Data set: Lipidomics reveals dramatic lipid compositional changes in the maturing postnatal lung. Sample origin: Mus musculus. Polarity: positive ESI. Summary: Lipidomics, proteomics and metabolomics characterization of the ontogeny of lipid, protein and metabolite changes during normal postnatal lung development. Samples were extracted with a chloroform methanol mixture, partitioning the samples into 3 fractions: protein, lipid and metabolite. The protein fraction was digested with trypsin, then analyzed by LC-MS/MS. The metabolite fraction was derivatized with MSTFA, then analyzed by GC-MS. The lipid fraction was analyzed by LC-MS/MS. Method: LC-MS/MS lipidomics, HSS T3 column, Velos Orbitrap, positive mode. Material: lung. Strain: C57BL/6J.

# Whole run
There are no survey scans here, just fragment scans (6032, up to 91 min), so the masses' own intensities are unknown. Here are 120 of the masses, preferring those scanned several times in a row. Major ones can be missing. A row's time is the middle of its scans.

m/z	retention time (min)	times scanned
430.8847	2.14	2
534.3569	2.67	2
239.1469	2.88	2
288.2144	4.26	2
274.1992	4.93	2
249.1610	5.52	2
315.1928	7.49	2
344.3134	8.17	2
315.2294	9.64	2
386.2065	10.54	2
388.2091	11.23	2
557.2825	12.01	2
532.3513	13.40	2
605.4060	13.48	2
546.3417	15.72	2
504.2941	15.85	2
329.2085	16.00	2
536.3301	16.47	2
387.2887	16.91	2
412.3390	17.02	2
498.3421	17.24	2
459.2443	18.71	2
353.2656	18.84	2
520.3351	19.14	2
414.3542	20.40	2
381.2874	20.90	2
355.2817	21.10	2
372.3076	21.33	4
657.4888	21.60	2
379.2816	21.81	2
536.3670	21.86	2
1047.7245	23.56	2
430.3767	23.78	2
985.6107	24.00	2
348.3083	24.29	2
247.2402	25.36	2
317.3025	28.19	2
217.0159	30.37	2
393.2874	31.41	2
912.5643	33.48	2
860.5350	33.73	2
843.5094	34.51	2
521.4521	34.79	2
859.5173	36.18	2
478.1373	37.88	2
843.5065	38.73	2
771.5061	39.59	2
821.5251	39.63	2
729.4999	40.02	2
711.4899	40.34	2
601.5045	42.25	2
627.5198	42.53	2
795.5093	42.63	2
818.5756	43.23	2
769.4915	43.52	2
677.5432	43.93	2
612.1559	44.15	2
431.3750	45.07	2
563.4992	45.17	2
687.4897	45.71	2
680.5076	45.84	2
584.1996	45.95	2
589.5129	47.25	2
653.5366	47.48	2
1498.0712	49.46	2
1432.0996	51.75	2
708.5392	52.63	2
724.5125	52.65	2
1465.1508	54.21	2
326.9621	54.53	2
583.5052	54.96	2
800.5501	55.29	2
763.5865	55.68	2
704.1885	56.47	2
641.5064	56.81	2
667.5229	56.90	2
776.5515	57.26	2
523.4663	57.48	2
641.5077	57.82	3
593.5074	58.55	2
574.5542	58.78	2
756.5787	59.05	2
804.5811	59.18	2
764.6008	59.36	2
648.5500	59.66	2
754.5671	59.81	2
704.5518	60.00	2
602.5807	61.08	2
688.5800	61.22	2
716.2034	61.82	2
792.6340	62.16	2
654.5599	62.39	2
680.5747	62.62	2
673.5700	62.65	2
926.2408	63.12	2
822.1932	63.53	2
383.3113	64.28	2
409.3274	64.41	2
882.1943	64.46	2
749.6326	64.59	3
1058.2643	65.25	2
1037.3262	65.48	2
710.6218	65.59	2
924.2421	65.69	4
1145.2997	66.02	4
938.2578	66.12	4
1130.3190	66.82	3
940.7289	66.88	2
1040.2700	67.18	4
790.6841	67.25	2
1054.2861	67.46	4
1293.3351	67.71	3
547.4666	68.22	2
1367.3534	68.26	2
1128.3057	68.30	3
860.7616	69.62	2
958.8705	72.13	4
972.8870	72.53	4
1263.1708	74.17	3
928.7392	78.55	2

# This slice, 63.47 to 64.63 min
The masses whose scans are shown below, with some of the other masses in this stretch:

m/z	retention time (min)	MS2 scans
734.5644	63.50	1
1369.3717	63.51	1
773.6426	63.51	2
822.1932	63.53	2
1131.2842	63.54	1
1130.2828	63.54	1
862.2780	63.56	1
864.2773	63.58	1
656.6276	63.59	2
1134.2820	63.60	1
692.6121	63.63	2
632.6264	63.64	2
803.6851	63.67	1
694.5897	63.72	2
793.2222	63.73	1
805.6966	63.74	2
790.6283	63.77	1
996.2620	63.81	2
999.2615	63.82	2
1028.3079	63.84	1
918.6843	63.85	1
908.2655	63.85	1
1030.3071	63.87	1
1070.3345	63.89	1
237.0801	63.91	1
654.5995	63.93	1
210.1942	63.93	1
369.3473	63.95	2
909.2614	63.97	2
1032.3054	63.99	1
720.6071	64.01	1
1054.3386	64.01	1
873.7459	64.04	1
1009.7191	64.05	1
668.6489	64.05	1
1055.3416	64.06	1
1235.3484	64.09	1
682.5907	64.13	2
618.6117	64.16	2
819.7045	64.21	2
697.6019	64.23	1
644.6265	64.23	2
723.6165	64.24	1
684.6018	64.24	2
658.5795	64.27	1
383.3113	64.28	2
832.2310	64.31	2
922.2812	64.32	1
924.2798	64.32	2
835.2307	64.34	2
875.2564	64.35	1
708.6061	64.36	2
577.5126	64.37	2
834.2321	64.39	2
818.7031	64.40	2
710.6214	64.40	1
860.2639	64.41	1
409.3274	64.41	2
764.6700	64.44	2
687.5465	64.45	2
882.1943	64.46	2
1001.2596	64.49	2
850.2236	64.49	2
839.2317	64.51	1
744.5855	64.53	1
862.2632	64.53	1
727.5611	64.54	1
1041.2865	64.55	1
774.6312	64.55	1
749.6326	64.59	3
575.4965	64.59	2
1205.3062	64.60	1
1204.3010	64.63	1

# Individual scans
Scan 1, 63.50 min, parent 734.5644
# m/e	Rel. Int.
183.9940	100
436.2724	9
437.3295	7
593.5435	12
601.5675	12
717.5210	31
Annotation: Best ion formula, uncertain: C40H81NO8P+.

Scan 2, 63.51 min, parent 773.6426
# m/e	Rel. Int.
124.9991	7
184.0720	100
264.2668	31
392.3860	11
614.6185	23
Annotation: Lipid: SM 39:1;O2 (C44H89N2O6P, [M+H]+). Sum composition; the individual chains are not resolved.
Assigned peaks:
  124.9991 = C2H6O4P+
  184.0720 = C5H15NO4P+
  264.2668 = C18H34N+
  392.3860 = C26H50NO+
  614.6185 = C42H80NO+

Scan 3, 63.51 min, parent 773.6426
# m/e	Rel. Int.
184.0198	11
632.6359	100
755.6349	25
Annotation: C44H90N2O6P+; most likely C44H89N2O6P as [M+H]+. No structure assigned. A better scan would help confirm this.
Assigned peaks:
  755.6349 = C44H88N2O5P+

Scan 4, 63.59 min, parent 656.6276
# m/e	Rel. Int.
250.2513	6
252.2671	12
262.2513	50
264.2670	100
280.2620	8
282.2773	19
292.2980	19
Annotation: Level 3: Cer 44:3;O2 | C44H83NO3 | [M+H-H2O]+.
Assigned peaks:
  250.2513 = C17H32N+
  252.2671 = C17H34N+
  262.2513 = C18H32N+
  264.2670 = C18H34N+
  280.2620 = C18H34NO+
  282.2773 = C18H36NO+
  292.2980 = C20H38N+

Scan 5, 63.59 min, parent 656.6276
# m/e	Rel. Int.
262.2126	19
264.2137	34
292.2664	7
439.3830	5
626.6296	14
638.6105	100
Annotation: Best ion formula, uncertain: C44H82NO2+. A better scan would help confirm this.

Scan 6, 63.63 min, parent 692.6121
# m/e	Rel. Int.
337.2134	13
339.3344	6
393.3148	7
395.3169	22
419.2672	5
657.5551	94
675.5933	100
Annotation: Best ion formula, uncertain: C43H82NO5+.

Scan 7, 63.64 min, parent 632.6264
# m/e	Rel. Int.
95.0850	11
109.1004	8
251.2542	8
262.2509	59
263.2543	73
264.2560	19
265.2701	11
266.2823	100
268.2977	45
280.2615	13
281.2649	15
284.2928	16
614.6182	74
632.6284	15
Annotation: Best ion formula, uncertain: C42H82NO2+. A better scan would help confirm this.
Ranked candidates for C42H81NO2 [M+H]+:
  N-[(E,2S,3R)-3-hydroxyoctadec-4-en-2-yl]tetracos-15-enamide, CCCCCCCCC=CCCCCCCCCCCCCCC(=O)NC(C)C(O)C=CCCCCCCCCCCCCC: 26%
  other: 74%
Assigned peaks:
  95.0850 = C7H11+
  109.1004 = C8H13+
  262.2509 = C18H32N+
  266.2823 = C18H36N+
  268.2977 = C18H38N+
  280.2615 = C18H34NO+
  284.2928 = C18H38NO+
  614.6182 = C42H80NO+
  632.6284 = precursor

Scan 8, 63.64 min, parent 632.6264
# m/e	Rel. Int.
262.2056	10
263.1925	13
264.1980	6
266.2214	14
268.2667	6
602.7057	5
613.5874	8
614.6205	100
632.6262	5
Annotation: Composition C42H82NO2+; not identified further. A better scan would help confirm this.
Ranked candidates for C42H81NO2 [M+H]+:
  N-[(E,2S,3R)-3-hydroxyoctadec-4-en-2-yl]tetracos-15-enamide, CCCCCCCCC=CCCCCCCCCCCCCCC(=O)NC(C)C(O)C=CCCCCCCCCCCCCC: 29%
  CCCCCCCCC=CCCCCCCCCCCCCCC(=O)NCCC(O)C=CCCCCCCCCCCCCC (in silico): 3%
  N-[(E,2R)-1-hydroxyoctadec-4-en-2-yl]tetracos-15-enamide, CCCCCCCCC=CCCCCCCCCCCCCCC(=O)NC(CO)CC=CCCCCCCCCCCCCC: 3%
  other: 65%
Assigned peaks:
  614.6205 = C42H80NO+
  632.6262 = precursor

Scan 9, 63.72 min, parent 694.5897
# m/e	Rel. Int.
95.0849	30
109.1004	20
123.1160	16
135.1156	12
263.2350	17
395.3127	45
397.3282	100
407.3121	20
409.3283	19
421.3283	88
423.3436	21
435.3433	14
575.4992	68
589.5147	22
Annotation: Level 3: TG 39:2 | C42H76O6 | [M+NH4]+. Only the total of carbons and double bonds is known.
Assigned peaks:
  95.0849 = C7H11+
  109.1004 = C8H13+
  123.1160 = C9H15+
  135.1156 = C10H15+
  263.2350 = C18H31O+
  395.3127 = C24H43O4+
  397.3282 = C24H45O4+
  407.3121 = C25H43O4+
  409.3283 = C25H45O4+
  421.3283 = C26H45O4+
  423.3436 = C26H47O4+
  435.3433 = C27H47O4+
  575.4992 = C37H67O4+
  589.5147 = C38H69O4+

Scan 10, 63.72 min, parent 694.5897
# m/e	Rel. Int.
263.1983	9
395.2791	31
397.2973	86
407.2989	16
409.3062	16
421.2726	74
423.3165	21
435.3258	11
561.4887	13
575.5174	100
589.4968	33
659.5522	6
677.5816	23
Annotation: Composition C42H80NO6+; not identified further. A better scan would help confirm this.

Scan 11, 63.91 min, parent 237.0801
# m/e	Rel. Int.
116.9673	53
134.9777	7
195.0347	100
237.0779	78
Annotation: Likely inorganic or metal-containing ion.

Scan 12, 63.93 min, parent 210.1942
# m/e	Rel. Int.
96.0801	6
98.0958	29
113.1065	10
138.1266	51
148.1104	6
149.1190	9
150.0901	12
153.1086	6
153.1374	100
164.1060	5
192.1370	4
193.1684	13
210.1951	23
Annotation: C12H24N3+; most likely C12H23N3 as [M+H]+. No structure assigned.
Assigned peaks:
  96.0801 = C6H10N+
  98.0958 = C6H12N+
  113.1065 = C6H13N2+
  138.1266 = C9H16N+
  153.1374 = C9H17N2+
  193.1684 = C12H21N2+
  210.1951 = precursor

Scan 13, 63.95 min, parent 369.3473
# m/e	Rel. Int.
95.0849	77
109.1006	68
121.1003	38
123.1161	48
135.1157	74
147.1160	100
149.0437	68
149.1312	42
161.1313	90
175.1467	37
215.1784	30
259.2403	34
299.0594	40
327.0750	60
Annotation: Composition C27H45+; not identified further.
Ranked candidates:
  Cholesterol, CC(C)CCCC(C)C1CCC2C3CC=C4CC(O)CCC4(C)C3CCC12C as [M+H-H2O]+: 25%
  5-beta-cholestan-3-beta,6-beta-diol, CC(C)CCCC(C)C1CCC2C3CC(O)C4CC(O)CCC4(C)C3CCC12C as [M+H-2H2O]+: 12%
  5beta-cholestane-3alpha,7alpha-diol, CC(C)CCCC(C)C1CCC2C3C(O)CC4CC(O)CCC4(C)C3CCC12C as [M+H-2H2O]+: 10%
  CCCCCCC(C)C1CCC2C3CC=C4CC(O)CCC4(C)C3CCC12C as [M+H-H2O]+: 8%
  5beta-Cholestane-3alpha,12alpha-diol, CC(C)CCCC(C)C1CCC2C3CCC4CC(O)CCC4(C)C3CC(O)C12C as [M+H-2H2O]+: 4%
  other: 41%
Assigned peaks:
  95.0849 = C7H11+
  109.1006 = C8H13+
  121.1003 = C9H13+
  123.1161 = C9H15+
  135.1157 = C10H15+
  147.1160 = C11H15+
  149.1312 = C11H17+
  161.1313 = C12H17+
  175.1467 = C13H19+
  215.1784 = C16H23+
  259.2403 = C19H31+

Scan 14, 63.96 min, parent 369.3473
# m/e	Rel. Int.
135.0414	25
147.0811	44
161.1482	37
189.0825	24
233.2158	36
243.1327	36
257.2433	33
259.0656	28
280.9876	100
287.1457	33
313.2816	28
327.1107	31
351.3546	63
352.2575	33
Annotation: Composition C27H45+; not identified further. A better scan would help confirm this. Some main peaks are unassigned, so the spectrum may be mixed.

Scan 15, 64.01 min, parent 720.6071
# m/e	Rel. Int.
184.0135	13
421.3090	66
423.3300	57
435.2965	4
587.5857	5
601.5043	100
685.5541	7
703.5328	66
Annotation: Best ion formula, uncertain: C44H82NO6+. A better scan would help confirm this.
Assigned peaks:
  423.3300 = C25H45NO4+•
  601.5043 = C38H67NO4+•

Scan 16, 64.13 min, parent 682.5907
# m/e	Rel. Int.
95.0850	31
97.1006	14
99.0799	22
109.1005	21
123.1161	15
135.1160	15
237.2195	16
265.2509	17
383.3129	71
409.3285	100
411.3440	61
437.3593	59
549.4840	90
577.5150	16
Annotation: Level 3: TG 38:1 | C41H76O6 | [M+NH4]+.
Assigned peaks:
  95.0850 = C7H11+
  97.1006 = C7H13+
  99.0799 = C6H11O+
  109.1005 = C8H13+
  123.1161 = C9H15+
  135.1160 = C10H15+
  237.2195 = C16H29O+
  265.2509 = C18H33O+
  383.3129 = C23H43O4+
  409.3285 = C25H45O4+
  411.3440 = C25H47O4+
  437.3593 = C27H49O4+
  549.4840 = C35H65O4+
  577.5150 = C37H69O4+

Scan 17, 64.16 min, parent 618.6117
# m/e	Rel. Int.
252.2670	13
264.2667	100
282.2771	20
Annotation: The fragments point to ceramide: Cer 18:1;O2/23:0, C41H81NO3, [M+H-H2O]+.
Assigned peaks:
  252.2670 = C17H34N+
  264.2667 = C18H34N+
  282.2771 = C18H36NO+

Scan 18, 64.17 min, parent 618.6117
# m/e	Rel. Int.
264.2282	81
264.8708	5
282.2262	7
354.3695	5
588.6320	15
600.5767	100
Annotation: Composition C41H80NO2+; not identified further. A better scan would help confirm this. Some main peaks are unassigned, so the spectrum may be mixed.

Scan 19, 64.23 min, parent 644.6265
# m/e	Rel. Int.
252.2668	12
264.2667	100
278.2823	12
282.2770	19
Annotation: Fragments are those of a ceramide. Mass fits Cer 18:1;O2/25:1, C43H83NO3, as [M+H-H2O]+.
Assigned peaks:
  252.2668 = C17H34N+
  264.2667 = C18H34N+
  278.2823 = C19H36N+
  282.2770 = C18H36NO+

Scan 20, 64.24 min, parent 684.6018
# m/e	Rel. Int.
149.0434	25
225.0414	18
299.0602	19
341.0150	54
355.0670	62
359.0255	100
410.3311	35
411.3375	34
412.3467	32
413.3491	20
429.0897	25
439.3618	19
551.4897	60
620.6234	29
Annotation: Likely siloxane background ion.

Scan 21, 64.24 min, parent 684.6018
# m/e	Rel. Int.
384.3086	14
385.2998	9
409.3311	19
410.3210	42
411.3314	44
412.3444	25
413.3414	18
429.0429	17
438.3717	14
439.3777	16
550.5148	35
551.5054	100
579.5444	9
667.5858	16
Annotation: Likely siloxane background ion. A better scan would help confirm this.

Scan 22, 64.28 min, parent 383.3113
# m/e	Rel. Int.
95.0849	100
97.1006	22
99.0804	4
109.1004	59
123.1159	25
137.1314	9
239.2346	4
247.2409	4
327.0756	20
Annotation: Best ion formula, uncertain: C23H43O4+.
Assigned peaks:
  95.0849 = C7H11+
  97.1006 = C7H13+
  99.0804 = C6H11O+
  109.1004 = C8H13+
  123.1159 = C9H15+
  137.1314 = C10H17+
  239.2346 = C16H31O+
  247.2409 = C18H31+

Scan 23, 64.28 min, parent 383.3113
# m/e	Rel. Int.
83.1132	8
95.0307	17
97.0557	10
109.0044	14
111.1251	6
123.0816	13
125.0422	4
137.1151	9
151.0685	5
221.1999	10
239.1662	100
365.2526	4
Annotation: Composition C23H43O4+; not identified further. A better scan would help confirm this.

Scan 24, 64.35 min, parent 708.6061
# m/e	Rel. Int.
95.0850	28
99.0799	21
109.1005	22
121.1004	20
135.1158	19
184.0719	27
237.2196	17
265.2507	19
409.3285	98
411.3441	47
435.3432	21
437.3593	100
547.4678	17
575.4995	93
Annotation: Lipid: TG 40:2 (C43H78O6, [M+NH4]+).
Assigned peaks:
  95.0850 = C7H11+
  99.0799 = C6H11O+
  109.1005 = C8H13+
  121.1004 = C9H13+
  135.1158 = C10H15+
  237.2196 = C16H29O+
  265.2507 = C18H33O+
  409.3285 = C25H45O4+
  411.3441 = C25H47O4+
  435.3432 = C27H47O4+
  437.3593 = C27H49O4+
  547.4678 = C35H63O4+
  575.4995 = C37H67O4+

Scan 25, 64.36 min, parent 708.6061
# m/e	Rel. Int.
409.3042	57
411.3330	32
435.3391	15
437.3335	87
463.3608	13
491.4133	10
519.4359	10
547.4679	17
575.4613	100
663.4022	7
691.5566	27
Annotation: Best ion formula, uncertain: C43H82NO6+. A better scan would help confirm this. Some main peaks are unassigned, so the spectrum may be mixed.

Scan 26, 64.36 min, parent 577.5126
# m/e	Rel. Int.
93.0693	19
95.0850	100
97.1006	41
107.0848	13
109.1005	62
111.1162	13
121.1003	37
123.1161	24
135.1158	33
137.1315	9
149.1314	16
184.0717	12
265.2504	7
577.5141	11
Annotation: C37H69O4+; most likely C37H70O5 as [M+H-H2O]+. No structure assigned. Class: Glycerolipids.
Assigned peaks:
  93.0693 = C7H9+
  95.0850 = C7H11+
  97.1006 = C7H13+
  107.0848 = C8H11+
  109.1005 = C8H13+
  111.1162 = C8H15+
  121.1003 = C9H13+
  123.1161 = C9H15+
  135.1158 = C10H15+
  137.1315 = C10H17+
  149.1314 = C11H17+
  265.2504 = C18H33O+
  577.5141 = precursor

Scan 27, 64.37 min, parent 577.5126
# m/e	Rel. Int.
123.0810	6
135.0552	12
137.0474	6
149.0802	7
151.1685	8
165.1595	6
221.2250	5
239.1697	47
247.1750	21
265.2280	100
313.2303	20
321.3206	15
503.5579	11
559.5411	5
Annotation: Composition C37H69O4+; not identified further. A better scan would help confirm this.

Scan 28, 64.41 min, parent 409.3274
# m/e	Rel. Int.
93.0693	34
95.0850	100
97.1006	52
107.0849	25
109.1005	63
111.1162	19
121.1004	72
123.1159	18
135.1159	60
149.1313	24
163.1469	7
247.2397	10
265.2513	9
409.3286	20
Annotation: Composition C25H45O4+; not identified further. May be an in-source fragment.
Assigned peaks:
  93.0693 = C7H9+
  95.0850 = C7H11+
  97.1006 = C7H13+
  107.0849 = C8H11+
  109.1005 = C8H13+
  111.1162 = C8H15+
  121.1004 = C9H13+
  123.1159 = C9H15+
  135.1159 = C10H15+
  149.1313 = C11H17+
  163.1469 = C12H19+
  247.2397 = C18H31+
  265.2513 = C18H33O+
  409.3286 = precursor

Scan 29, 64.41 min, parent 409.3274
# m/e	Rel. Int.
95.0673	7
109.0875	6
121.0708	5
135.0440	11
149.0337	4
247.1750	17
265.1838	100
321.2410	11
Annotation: Composition C25H45O4+; not identified further. A better scan would help confirm this. Some main peaks are unassigned, so the spectrum may be mixed.

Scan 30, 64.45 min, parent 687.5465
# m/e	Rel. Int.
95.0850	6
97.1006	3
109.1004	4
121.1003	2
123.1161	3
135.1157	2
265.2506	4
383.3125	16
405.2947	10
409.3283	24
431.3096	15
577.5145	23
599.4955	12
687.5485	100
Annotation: C41H76NaO6+; most likely C41H76O6 as [M+Na]+. No structure assigned. Class: Glycerolipids.
Assigned peaks:
  95.0850 = C7H11+
  97.1006 = C7H13+
  109.1004 = C8H13+
  121.1003 = C9H13+
  123.1161 = C9H15+
  135.1157 = C10H15+
  265.2506 = C18H33O+
  383.3125 = C23H43O4+
  405.2947 = C23H42NaO4+
  409.3283 = C25H45O4+
  431.3096 = C25H44NaO4+
  599.4955 = C37H68NaO4+
  687.5485 = precursor

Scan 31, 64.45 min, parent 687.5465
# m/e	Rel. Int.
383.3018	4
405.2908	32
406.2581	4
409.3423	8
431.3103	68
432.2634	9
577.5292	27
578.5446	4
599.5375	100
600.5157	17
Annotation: C41H76NaO6+; most likely C41H76O6 as [M+Na]+. No structure assigned. Class: Glycerolipids. A better scan would help confirm this.
Assigned peaks:
  409.3423 = C27H46NaO+
  431.3103 = C25H44NaO4+
  577.5292 = C39H70NaO+
  599.5375 = C40H71O3+

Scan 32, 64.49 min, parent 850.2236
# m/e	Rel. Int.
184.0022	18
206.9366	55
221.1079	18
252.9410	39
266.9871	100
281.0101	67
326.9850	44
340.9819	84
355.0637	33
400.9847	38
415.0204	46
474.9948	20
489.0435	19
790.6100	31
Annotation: Likely siloxane background ion. A better scan would help confirm this.

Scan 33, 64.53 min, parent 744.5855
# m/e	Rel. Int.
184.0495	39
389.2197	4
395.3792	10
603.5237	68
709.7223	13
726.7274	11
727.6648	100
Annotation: Best ion formula, uncertain: C42H83NO7P+. A better scan would help confirm this. Some main peaks are unassigned, so the spectrum may be mixed.

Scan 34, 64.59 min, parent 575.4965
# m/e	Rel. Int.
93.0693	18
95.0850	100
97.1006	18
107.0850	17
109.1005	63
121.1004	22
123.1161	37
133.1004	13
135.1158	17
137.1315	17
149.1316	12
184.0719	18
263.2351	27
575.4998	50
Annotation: C37H67O4+; most likely C37H68O5 as [M+H-H2O]+. No structure assigned. Class: Glycerolipids.
Assigned peaks:
  93.0693 = C7H9+
  95.0850 = C7H11+
  97.1006 = C7H13+
  107.0850 = C8H11+
  109.1005 = C8H13+
  121.1004 = C9H13+
  123.1161 = C9H15+
  133.1004 = C10H13+
  135.1158 = C10H15+
  137.1315 = C10H17+
  149.1316 = C11H17+
  263.2351 = C18H31O+
  575.4998 = precursor

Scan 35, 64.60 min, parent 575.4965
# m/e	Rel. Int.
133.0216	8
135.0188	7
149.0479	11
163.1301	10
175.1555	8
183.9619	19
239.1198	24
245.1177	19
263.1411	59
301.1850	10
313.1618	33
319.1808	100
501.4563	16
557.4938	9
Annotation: Composition C37H67O4+; not identified further. A better scan would help confirm this.

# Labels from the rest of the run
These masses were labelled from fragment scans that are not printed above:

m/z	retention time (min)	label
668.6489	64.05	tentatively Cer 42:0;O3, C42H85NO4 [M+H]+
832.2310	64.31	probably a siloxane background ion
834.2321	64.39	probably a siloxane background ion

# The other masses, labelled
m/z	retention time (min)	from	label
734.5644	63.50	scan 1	tentatively C40H81NO8P+
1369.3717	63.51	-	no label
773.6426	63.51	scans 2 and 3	SM 39:1;O2, C44H89N2O6P [M+H]+
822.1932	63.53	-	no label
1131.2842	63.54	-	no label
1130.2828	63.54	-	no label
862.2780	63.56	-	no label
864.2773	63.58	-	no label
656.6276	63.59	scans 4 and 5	Cer 44:3;O2, C44H83NO3 [M+H-H2O]+
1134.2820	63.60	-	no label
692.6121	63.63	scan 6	tentatively C43H82NO5+
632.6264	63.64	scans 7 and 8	tentatively C42H82NO2+
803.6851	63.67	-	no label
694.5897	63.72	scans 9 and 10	TG 39:2, C42H76O6 [M+NH4]+
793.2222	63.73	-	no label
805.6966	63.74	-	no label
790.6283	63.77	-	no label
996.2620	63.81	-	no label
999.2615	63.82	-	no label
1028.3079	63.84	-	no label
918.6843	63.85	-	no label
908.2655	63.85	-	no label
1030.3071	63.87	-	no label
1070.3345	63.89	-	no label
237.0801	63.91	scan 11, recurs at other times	probably an inorganic or metal-containing ion (perhaps background, or a peak's tail)
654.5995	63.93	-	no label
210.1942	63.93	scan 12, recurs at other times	probably C12H23N3 [M+H]+ (perhaps background, or a peak's tail)
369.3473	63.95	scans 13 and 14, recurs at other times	C27H45+ (perhaps background, or a peak's tail)
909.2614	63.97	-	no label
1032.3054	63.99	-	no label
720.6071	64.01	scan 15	tentatively C44H82NO6+
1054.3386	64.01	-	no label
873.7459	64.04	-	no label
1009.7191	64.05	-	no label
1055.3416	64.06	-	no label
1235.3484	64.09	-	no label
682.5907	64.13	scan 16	TG 38:1, C41H76O6 [M+NH4]+
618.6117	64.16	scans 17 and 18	Cer 18:1;O2/23:0, C41H81NO3 [M+H-H2O]+
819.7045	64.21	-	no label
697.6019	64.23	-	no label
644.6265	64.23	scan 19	Cer 18:1;O2/25:1, C43H83NO3 [M+H-H2O]+
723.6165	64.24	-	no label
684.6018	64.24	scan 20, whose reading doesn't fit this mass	no label
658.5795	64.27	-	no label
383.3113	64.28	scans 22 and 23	tentatively C23H43O4+
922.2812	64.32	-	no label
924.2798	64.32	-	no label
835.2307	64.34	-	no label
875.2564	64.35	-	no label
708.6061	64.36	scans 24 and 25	TG 40:2, C43H78O6 [M+NH4]+
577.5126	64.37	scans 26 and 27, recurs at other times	probably C37H70O5 [M+H-H2O]+ (perhaps background, or a peak's tail)
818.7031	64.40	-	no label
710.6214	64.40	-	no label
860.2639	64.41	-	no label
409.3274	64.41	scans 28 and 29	C25H45O4+
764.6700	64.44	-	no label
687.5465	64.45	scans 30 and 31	probably C41H76O6 [M+Na]+
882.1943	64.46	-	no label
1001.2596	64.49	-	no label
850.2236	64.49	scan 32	probably a siloxane background ion
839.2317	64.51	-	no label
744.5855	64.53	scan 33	tentatively C42H83NO7P+ (the spectrum may be mixed)
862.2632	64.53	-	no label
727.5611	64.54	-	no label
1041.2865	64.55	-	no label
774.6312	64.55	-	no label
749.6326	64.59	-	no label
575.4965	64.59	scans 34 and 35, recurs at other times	probably C37H68O5 [M+H-H2O]+ (perhaps background, or a peak's tail)
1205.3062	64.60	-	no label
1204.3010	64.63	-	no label